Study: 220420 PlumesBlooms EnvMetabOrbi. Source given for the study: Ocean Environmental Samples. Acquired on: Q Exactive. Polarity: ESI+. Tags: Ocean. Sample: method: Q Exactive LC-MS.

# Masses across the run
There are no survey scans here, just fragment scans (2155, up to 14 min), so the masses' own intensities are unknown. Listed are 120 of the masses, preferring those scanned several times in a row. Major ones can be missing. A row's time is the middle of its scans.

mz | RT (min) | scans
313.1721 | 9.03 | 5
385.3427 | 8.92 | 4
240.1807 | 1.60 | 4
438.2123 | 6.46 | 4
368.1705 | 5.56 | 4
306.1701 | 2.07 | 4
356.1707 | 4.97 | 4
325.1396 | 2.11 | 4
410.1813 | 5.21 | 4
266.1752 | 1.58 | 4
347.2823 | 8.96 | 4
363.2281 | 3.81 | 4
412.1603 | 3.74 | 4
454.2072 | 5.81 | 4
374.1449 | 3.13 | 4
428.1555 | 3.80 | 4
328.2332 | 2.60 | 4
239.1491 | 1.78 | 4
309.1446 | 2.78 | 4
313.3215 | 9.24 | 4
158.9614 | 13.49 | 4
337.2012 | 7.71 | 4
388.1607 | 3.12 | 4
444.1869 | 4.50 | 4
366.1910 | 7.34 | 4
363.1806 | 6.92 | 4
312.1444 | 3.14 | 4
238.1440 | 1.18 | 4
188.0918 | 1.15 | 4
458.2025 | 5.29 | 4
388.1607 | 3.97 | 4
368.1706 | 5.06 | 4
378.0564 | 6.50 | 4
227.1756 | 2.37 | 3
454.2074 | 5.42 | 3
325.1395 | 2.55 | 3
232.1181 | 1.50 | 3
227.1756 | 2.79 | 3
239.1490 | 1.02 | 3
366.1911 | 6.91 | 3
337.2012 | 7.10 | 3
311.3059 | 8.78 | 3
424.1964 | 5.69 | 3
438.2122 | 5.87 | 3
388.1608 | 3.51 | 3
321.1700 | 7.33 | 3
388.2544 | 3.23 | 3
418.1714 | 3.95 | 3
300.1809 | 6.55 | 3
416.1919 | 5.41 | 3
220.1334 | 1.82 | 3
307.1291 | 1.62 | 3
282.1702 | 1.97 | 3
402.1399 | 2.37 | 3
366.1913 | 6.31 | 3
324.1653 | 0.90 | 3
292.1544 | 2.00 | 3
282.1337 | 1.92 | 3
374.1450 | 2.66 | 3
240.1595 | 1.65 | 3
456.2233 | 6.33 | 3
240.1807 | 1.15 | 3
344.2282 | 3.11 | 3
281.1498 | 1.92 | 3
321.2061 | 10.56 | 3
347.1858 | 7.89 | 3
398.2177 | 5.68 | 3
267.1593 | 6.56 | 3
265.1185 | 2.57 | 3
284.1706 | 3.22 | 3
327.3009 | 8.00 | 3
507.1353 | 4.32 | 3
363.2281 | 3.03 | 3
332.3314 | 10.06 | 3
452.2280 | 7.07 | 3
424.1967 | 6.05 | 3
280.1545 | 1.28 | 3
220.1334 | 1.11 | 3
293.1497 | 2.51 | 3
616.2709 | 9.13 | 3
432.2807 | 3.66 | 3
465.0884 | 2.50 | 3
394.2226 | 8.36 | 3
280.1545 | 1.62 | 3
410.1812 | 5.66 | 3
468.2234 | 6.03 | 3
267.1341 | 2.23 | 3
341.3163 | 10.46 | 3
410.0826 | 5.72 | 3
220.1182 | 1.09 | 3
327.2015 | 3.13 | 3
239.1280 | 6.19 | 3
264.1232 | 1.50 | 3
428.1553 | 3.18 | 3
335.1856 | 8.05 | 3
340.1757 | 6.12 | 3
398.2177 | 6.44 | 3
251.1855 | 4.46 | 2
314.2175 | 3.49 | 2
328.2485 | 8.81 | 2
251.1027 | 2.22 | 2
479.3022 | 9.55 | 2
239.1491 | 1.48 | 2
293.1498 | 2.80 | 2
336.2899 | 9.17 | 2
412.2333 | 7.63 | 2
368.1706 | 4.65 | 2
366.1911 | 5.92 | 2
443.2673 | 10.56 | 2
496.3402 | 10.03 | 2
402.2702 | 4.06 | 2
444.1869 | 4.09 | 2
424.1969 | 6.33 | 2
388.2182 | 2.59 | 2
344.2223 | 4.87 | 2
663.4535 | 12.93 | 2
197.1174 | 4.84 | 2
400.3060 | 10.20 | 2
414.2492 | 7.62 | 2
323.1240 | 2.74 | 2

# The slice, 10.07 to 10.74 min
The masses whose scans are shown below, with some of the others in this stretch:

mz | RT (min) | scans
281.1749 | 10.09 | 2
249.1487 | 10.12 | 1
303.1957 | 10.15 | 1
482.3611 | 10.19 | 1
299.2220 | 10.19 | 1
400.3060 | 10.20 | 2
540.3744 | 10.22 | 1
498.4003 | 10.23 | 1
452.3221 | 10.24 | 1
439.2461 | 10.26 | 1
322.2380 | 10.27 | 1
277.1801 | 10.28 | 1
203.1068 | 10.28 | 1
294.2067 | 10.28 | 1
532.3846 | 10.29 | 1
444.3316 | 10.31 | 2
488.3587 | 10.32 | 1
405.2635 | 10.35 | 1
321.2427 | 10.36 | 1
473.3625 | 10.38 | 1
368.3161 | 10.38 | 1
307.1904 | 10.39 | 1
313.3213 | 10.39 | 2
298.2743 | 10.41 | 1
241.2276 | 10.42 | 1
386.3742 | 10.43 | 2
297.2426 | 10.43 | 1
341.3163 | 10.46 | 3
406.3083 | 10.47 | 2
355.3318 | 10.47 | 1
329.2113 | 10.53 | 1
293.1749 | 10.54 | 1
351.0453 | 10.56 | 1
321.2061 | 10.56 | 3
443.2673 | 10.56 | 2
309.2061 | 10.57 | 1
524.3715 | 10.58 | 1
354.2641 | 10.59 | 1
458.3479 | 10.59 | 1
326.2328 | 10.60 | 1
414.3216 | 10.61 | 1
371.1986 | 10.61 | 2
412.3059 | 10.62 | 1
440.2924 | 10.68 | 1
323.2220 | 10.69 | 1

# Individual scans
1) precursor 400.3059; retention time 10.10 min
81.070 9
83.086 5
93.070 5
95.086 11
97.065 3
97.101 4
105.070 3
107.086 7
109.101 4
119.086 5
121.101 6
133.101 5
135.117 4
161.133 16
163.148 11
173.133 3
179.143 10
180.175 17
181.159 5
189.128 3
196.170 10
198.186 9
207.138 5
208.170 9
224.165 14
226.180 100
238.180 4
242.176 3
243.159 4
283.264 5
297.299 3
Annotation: Ion formula probably C22H42NO5+. Estimated probability 0.84.
Annotated peaks: 283.264 C18H35O2+ (C4H7NO3 lost); 226.180 C13H24NO2+ (C9H18O3 lost); 224.165 C13H22NO2+ (C9H20O3 lost); 208.170 C13H22NO+ (C9H20O4 lost); 207.138 C13H19O2+; 198.186 C12H24NO+; 196.170 C12H22NO+; 181.159 C12H21O+; 180.175 C12H22N+; 179.143 C12H19O+; 163.148 C12H19+; 161.133 C12H17+; 133.101 C10H13+; 121.101 C9H13+; 119.086 C9H11+; 109.101 C8H13+; 107.086 C8H11+; 95.086 C7H11+; 93.070 C7H9+; 83.086 C6H11+; 81.070 C6H9+

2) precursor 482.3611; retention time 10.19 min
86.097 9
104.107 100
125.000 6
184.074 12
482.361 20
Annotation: Probably LPC O-16:0, C24H52NO6P, as [M+H]+. Estimated probability 0.84.
Annotated peaks: 482.361 C24H53NO6P+ precursor; 184.074 C5H15NO4P+; 125.000 C2H6O4P+; 104.107 C5H14NO+; 86.097 C5H12N+

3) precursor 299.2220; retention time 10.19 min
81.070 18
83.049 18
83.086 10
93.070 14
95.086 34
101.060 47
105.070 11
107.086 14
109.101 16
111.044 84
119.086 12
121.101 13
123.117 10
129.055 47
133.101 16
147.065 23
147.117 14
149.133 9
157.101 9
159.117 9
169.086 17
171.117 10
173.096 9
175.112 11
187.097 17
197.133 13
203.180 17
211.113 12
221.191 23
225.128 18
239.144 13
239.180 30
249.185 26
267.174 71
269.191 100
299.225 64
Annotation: By mass alone: 169.086 C9H13O3+, 149.133 C11H17+, 147.065 C6H11O4+, 129.055 C6H9O3+, 123.117 C9H15+, 121.101 C9H13+, 111.044 C6H7O2+, 109.101 C8H13+, 107.086 C8H11+, 101.060 C5H9O2+, 95.086 C7H11+, 93.070 C7H9+, 83.086 C6H11+, 83.049 C5H7O+, 81.070 C6H9+.

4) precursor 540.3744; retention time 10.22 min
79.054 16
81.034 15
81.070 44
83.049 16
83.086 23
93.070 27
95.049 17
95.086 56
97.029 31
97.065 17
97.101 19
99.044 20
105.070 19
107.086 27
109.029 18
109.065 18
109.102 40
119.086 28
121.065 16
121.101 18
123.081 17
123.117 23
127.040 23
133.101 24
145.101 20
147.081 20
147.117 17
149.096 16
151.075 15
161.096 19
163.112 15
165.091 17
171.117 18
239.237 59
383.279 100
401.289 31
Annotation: Ion C26H54NO10+, likely [M+NH4]+ of C26H50O10; structure open. A better scan would help confirm this. Estimated probability 0.92.
Annotated peaks: 239.237 C16H31O+; 171.117 C13H15+; 165.091 C10H13O2+; 163.112 C11H15O+; 161.096 C11H13O+; 151.075 C9H11O2+; 149.096 C10H13O+; 147.117 C11H15+; 147.081 C10H11O+; 145.101 C11H13+; 133.101 C10H13+; 127.040 C6H7O3+; 123.117 C9H15+; 123.081 C8H11O+; 121.101 C9H13+; 121.065 C8H9O+; 119.086 C9H11+; 109.102 C8H13+; 109.065 C7H9O+; 109.029 C6H5O2+; 107.086 C8H11+; 105.070 C8H9+; 99.044 C5H7O2+; 97.101 C7H13+; 97.065 C6H9O+; 97.029 C5H5O2+; 95.086 C7H11+; 95.049 C6H7O+; 93.070 C7H9+; 83.086 C6H11+; 83.049 C5H7O+; 81.070 C6H9+; 81.034 C5H5O+; 79.054 C6H7+

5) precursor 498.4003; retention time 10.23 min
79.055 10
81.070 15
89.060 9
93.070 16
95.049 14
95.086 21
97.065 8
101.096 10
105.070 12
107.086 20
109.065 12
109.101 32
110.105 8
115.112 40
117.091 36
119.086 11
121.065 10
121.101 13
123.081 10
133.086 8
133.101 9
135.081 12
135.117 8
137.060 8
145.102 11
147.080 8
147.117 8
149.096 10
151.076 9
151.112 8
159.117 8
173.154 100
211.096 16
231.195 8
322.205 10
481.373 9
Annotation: Ion C25H56NO8+, likely [M+NH4]+ of C25H52O8; structure open. Estimated probability 0.90. Likely class: Organooxygen compounds.
Structure candidates for C25H52O8 [M+NH4]+, most likely first: CCCCOCC(C)OCC(C)OCC(C)OCC(C)OCC(C)OCC(C)OCC(C)O: 29%; CC(C)COC(C)COC(C)COC(C)COC(C)COC(C)COC(C)COC(C)CO: 5%; CCCCOC(C)COC(C)COC(C)COC(C)COC(C)COC(C)COC(C)CO: 4%; not listed: 62%
Annotated peaks: 481.373 C25H53O8+ (NH3 lost); 231.195 C13H27O3+; 211.096 C11H15O4+; 173.154 C10H21O2+; 159.117 C12H15+; 151.112 C10H15O+; 151.076 C9H11O2+; 149.096 C10H13O+; 147.117 C11H15+; 147.080 C10H11O+; 145.102 C11H13+; 137.060 C8H9O2+; 135.117 C10H15+; 135.081 C9H11O+; 133.101 C10H13+; 133.086 C6H13O3+; 123.081 C8H11O+; 121.101 C9H13+; 121.065 C8H9O+; 119.086 C9H11+; 117.091 C6H13O2+; 115.112 C7H15O+; 109.101 C8H13+; 109.065 C7H9O+; 107.086 C8H11+; 105.070 C8H9+; 101.096 C6H13O+; 97.065 C6H9O+; 95.086 C7H11+; 95.049 C6H7O+; 93.070 C7H9+; 89.060 C4H9O2+; 81.070 C6H9+; 79.055 C6H7+

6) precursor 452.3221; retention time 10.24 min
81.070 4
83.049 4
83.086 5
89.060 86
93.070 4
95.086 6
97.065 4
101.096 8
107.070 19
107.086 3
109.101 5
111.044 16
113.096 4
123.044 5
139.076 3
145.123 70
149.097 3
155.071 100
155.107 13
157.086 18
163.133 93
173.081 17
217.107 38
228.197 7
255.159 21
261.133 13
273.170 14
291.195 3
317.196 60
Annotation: [M+NH4]+ of C22H42O8; best candidate, uncertain: Bis[2-(2-butoxyethoxy)ethyl] hexandioate, CCCCOCCOCCOC(=O)CCCCC(=O)OCCOCCOCCCC. Estimated probability 0.69.
Structure candidates for C22H42O8 [M+NH4]+, most likely first: Bis[2-(2-butoxyethoxy)ethyl] hexandioate, CCCCOCCOCCOC(=O)CCCCC(=O)OCCOCCOCCCC: 69%; bis[2-(2-butoxyethoxy)ethyl] 2-propylpropanedioate, CCCCOCCOCCOC(=O)C(CCC)C(=O)OCCOCCOCCCC: 3%; not listed: 28%
Annotated peaks: 228.197 C13H26NO2+; 217.107 C10H17O5+; 173.081 C8H13O4+; 163.133 C8H19O3+; 157.086 C8H13O3+; 155.107 C9H15O2+; 155.071 C8H11O3+; 145.123 C8H17O2+; 123.044 C7H7O2+; 113.096 C7H13O+; 111.044 C6H7O2+; 109.101 C8H13+; 107.070 C4H11O3+; 101.096 C6H13O+; 95.086 C7H11+; 89.060 C4H9O2+; 83.086 C6H11+

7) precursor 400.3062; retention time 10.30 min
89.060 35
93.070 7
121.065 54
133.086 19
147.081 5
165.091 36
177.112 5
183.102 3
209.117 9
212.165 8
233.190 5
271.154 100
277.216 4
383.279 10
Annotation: [M+NH4]+ of C22H38O5, probably Triton X-45(n=4), CC(C)(C)CC(C)(C)c1ccc(OCCOCCOCCOCCO)cc1. Estimated probability 0.79. Likely class: Benzene and substituted derivatives.
Structure candidates for C22H38O5 [M+NH4]+, most likely first: Triton X-45(n=4), CC(C)(C)CC(C)(C)c1ccc(OCCOCCOCCOCCO)cc1: 79%; not listed: 21%
Annotated peaks: 383.279 C22H39O5+ (NH3 lost); 271.154 C14H23O5+ (C8H19N lost); 212.165 C12H22NO2+ (C10H20O3 lost); 209.117 C12H17O3+; 165.091 C10H13O2+; 147.081 C10H11O+; 121.065 C8H9O+; 93.070 C7H9+

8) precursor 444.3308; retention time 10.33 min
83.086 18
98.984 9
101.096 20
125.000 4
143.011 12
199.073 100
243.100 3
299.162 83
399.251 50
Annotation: Ion C24H46NO6+, likely [M+NH4]+ of C24H42O6; structure open. Much of the strong signal is not assigned to this ion.

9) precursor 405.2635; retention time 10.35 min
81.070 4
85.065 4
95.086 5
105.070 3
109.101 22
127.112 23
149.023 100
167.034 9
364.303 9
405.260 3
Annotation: Composition C24H37O5+; not identified further. Estimated probability 1.00.
Annotated peaks: 405.260 C24H37O5+ precursor; 167.034 C8H7O4+; 149.023 C8H5O3+; 127.112 C8H15O+; 109.101 C8H13+; 95.086 C7H11+

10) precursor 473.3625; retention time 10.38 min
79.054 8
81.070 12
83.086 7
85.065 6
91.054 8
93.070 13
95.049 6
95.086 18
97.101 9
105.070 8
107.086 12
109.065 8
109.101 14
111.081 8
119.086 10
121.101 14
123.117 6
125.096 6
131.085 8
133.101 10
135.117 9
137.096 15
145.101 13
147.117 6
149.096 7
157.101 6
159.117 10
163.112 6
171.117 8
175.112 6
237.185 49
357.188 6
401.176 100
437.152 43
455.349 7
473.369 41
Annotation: Composition C30H49O4+; not identified further. Estimated probability 1.00.
Annotated peaks: 237.185 C15H25O2+; 175.112 C12H15O+; 171.117 C13H15+; 163.112 C11H15O+; 159.117 C12H15+; 157.101 C12H13+; 149.096 C10H13O+; 147.117 C11H15+; 145.101 C11H13+; 137.096 C9H13O+; 135.117 C10H15+; 133.101 C10H13+; 131.085 C10H11+; 125.096 C8H13O+; 123.117 C9H15+; 121.101 C9H13+; 119.086 C9H11+; 111.081 C7H11O+; 109.101 C8H13+; 109.065 C7H9O+; 107.086 C8H11+; 105.070 C8H9+; 97.101 C7H13+; 95.086 C7H11+; 95.049 C6H7O+; 93.070 C7H9+; 91.054 C7H7+; 85.065 C5H9O+; 83.086 C6H11+; 81.070 C6H9+; 79.054 C6H7+

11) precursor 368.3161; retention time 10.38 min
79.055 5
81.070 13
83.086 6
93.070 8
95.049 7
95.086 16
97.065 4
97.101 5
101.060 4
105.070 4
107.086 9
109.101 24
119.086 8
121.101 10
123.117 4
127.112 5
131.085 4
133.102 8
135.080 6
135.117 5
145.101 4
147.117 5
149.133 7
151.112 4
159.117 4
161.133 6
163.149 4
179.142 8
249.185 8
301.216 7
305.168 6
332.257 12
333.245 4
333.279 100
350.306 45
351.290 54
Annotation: Composition C22H42NO3+; not identified further. Estimated probability 1.00.
Annotated peaks: 351.290 C22H39O3+ (NH3 lost); 350.306 C22H40NO2+ (H2O lost); 333.279 C22H37O2+ (H2O + NH3 lost); 179.142 C12H19O+ (C10H23NO2 lost); 161.133 C12H17+; 159.117 C12H15+; 149.133 C11H17+; 147.117 C11H15+; 145.101 C11H13+; 135.117 C10H15+; 135.080 C9H11O+; 133.102 C10H13+; 127.112 C8H15O+; 123.117 C9H15+; 121.101 C9H13+; 119.086 C9H11+; 109.101 C8H13+; 107.086 C8H11+; 97.101 C7H13+; 95.086 C7H11+; 95.049 C6H7O+; 93.070 C7H9+; 83.086 C6H11+; 81.070 C6H9+; 79.055 C6H7+

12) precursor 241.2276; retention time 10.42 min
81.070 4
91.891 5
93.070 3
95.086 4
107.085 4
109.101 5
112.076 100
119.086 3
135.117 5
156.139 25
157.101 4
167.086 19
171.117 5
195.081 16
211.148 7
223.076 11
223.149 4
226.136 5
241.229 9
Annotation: Ion formula probably C14H29N2O+. Estimated probability 0.63.
Annotated peaks: 241.229 C14H29N2O+ precursor; 156.139 C9H18NO+ (C5H11N lost); 112.076 C6H10NO+ (C8H19N lost); 109.101 C8H13+ (C6H16N2O lost); 81.070 C6H9+ (C8H20N2O lost)

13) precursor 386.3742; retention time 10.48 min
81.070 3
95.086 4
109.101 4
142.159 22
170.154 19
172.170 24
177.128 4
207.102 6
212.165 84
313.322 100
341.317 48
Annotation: Ion formula probably C22H48N3O2+. Estimated probability 0.85.
Annotated peaks: 341.317 C20H41N2O2+ (C2H7N lost); 313.322 C19H41N2O+ (C3H7NO lost); 212.165 C12H22NO2+; 172.170 C10H22NO+; 170.154 C10H20NO+; 142.159 C9H20N+

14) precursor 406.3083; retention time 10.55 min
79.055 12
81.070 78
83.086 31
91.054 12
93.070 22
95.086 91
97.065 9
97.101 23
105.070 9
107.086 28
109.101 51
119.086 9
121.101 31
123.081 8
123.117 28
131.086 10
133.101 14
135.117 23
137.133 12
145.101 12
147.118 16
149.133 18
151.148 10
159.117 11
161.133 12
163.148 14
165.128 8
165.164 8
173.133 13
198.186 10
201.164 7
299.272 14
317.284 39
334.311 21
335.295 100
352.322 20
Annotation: By mass alone: 173.133 C13H17+, 165.164 C12H21+, 165.128 C11H17O+, 163.148 C12H19+, 161.133 C12H17+, 159.117 C12H15+, 151.148 C11H19+, 149.133 C11H17+, 145.101 C11H13+, 137.133 C10H17+, 135.117 C10H15+, 133.101 C10H13+, 131.086 C10H11+, 123.117 C9H15+, 123.081 C8H11O+, 121.101 C9H13+, 119.086 C9H11+, 109.101 C8H13+, 107.086 C8H11+, 105.070 C8H9+, 97.101 C7H13+, 97.065 C6H9O+, 95.086 C7H11+, 93.070 C7H9+, 91.054 C7H7+, 83.086 C6H11+, 81.070 C6H9+, 79.055 C6H7+. Ranked ion formulas (unconfirmed): C21H45NO4P+ 0.42.

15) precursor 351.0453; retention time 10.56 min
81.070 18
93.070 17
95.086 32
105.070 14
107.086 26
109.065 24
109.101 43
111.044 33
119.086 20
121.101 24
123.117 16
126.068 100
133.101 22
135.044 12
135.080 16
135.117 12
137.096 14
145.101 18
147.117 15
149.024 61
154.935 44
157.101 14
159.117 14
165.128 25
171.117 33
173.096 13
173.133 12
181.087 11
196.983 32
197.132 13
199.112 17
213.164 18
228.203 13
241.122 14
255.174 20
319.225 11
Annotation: By mass alone: 147.117 C11H15+, 145.101 C11H13+, 137.096 C9H13O+, 135.117 C10H15+, 135.080 C9H11O+, 133.101 C10H13+, 123.117 C9H15+, 121.101 C9H13+, 119.086 C9H11+, 111.044 C6H7O2+, 109.101 C8H13+, 109.065 C7H9O+, 107.086 C8H11+, 105.070 C8H9+, 95.086 C7H11+, 93.070 C7H9+, 81.070 C6H9+. Ranked ion formulas (unconfirmed): C17H16ClO4S+ 0.20.

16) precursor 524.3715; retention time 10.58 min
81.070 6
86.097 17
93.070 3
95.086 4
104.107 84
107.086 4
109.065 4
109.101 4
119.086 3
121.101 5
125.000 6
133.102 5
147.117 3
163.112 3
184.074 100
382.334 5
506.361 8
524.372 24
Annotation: Lipid: LPC 18:0 (C26H54NO7P, [M+H]+).
Annotated peaks: 524.372 C26H55NO7P+ precursor; 506.361 C26H53NO6P+ (H2O lost); 184.074 C5H15NO4P+; 133.102 C10H13+; 125.000 C2H6O4P+; 121.101 C9H13+; 109.065 C7H9O+; 107.086 C8H11+; 104.107 C5H14NO+; 95.086 C7H11+; 86.097 C5H12N+; 81.070 C6H9+

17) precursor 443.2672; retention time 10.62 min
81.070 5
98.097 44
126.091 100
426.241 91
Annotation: Losses from the precursor: NH3 to 426.241. Ranked ion formulas (unconfirmed): C27H36N2NaO2+ 0.59; C23H40ClN2O4+ 0.15. Top candidate: [M+Na]+ of C27H36N2O2. Assuming C27H36N2NaO2+: peaks explained: 426.241 C27H33NNaO2+, 126.091 C7H12NO+, 98.097 C6H12N+, 81.070 C6H9+.

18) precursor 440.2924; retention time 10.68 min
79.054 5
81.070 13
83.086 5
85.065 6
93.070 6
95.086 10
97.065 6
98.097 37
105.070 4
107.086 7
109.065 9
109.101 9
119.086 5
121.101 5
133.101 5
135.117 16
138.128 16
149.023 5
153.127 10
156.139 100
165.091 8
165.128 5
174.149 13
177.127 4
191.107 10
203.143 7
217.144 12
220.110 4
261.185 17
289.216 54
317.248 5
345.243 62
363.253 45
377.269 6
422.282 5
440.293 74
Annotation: Formula C24H42NO4P ([M+H]+), rings plus double bonds: 5. No structure assigned.
Annotated peaks: 440.293 C24H43NO4P+ precursor; 422.282 C24H41NO3P+ (H2O lost); 220.110 C9H19NO3P+; 203.143 C14H19O+; 165.128 C11H17O+; 156.139 C9H18NO+; 153.127 C10H17O+; 138.128 C9H16N+; 135.117 C10H15+; 133.101 C10H13+; 121.101 C9H13+; 119.086 C9H11+; 109.101 C8H13+; 109.065 C7H9O+; 107.086 C8H11+; 105.070 C8H9+; 98.097 C6H12N+; 97.065 C6H9O+; 95.086 C7H11+; 93.070 C7H9+; 85.065 C5H9O+; 83.086 C6H11+; 81.070 C6H9+; 79.054 C6H7+

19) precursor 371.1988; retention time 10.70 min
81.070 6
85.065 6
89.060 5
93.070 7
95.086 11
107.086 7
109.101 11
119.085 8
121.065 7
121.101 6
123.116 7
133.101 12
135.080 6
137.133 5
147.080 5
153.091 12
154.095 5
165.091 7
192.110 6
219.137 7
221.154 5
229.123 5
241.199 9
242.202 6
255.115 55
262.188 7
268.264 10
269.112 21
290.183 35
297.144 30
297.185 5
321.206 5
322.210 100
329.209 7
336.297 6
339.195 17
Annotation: By mass alone: 165.091 C10H13O2+, 153.091 C9H13O2+, 147.080 C10H11O+, 137.133 C10H17+, 135.080 C9H11O+, 133.101 C10H13+, 121.101 C9H13+, 121.065 C8H9O+, 119.085 C9H11+, 109.101 C8H13+, 107.086 C8H11+, 95.086 C7H11+, 93.070 C7H9+, 85.065 C5H9O+, 81.070 C6H9+.

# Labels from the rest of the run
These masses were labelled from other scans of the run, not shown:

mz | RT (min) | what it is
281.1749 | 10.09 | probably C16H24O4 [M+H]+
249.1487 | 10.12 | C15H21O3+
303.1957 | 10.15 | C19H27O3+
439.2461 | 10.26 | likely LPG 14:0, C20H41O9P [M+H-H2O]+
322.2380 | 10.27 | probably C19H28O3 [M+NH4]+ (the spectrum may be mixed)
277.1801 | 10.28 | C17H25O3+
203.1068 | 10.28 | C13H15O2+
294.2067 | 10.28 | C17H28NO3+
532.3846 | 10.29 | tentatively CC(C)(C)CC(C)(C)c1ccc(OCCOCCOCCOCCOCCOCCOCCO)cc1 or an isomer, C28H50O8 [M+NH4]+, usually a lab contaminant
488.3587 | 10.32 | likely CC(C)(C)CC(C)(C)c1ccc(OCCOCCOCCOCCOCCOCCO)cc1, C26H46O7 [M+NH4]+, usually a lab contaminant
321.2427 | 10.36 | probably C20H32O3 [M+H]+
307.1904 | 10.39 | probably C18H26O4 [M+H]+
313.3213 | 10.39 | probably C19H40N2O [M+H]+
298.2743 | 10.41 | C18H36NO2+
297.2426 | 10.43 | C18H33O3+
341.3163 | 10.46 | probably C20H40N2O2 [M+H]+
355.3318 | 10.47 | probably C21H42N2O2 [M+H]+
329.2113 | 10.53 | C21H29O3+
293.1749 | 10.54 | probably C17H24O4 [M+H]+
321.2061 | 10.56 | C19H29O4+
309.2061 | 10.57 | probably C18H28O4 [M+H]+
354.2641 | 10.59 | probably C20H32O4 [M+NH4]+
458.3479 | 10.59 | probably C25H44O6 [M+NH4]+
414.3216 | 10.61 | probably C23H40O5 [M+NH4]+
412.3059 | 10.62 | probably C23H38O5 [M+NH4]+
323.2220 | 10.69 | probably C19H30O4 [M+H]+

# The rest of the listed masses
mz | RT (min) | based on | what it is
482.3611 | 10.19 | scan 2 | likely LPC O-16:0, C24H52NO6P [M+H]+
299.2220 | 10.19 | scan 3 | unassigned
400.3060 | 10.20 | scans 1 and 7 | likely Triton X-45(n=4), C22H38O5 [M+NH4]+, usually a lab contaminant
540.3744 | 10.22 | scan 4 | probably C26H50O10 [M+NH4]+
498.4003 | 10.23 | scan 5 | probably C25H52O8 [M+NH4]+
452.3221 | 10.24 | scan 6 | tentatively Bis[2-(2-butoxyethoxy)ethyl] hexandioate, C22H42O8 [M+NH4]+, usually a lab contaminant
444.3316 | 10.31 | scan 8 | probably C24H42O6 [M+NH4]+ (the spectrum may be mixed), in a PEG-type series, so probably a contaminant
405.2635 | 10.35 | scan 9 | C24H37O5+
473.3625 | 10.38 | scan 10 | C30H49O4+
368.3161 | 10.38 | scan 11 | C22H42NO3+
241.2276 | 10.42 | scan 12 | tentatively C14H29N2O+
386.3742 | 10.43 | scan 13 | tentatively C22H48N3O2+
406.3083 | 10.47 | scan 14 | unassigned
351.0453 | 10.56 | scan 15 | unassigned
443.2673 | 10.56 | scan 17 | unassigned
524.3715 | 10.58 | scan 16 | LPC 18:0, C26H54NO7P [M+H]+
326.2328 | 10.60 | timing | probably [M+NH4]+ of the molecule that gives 309.2061 (C18H28O4)
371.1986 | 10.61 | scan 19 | unassigned
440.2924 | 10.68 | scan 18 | probably C24H42NO4P [M+H]+

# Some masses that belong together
- At 10.57 min, 2 masses probably come from one molecule, C18H28O4: 309.2061 [M+H]+ and 326.2328 [M+NH4]+.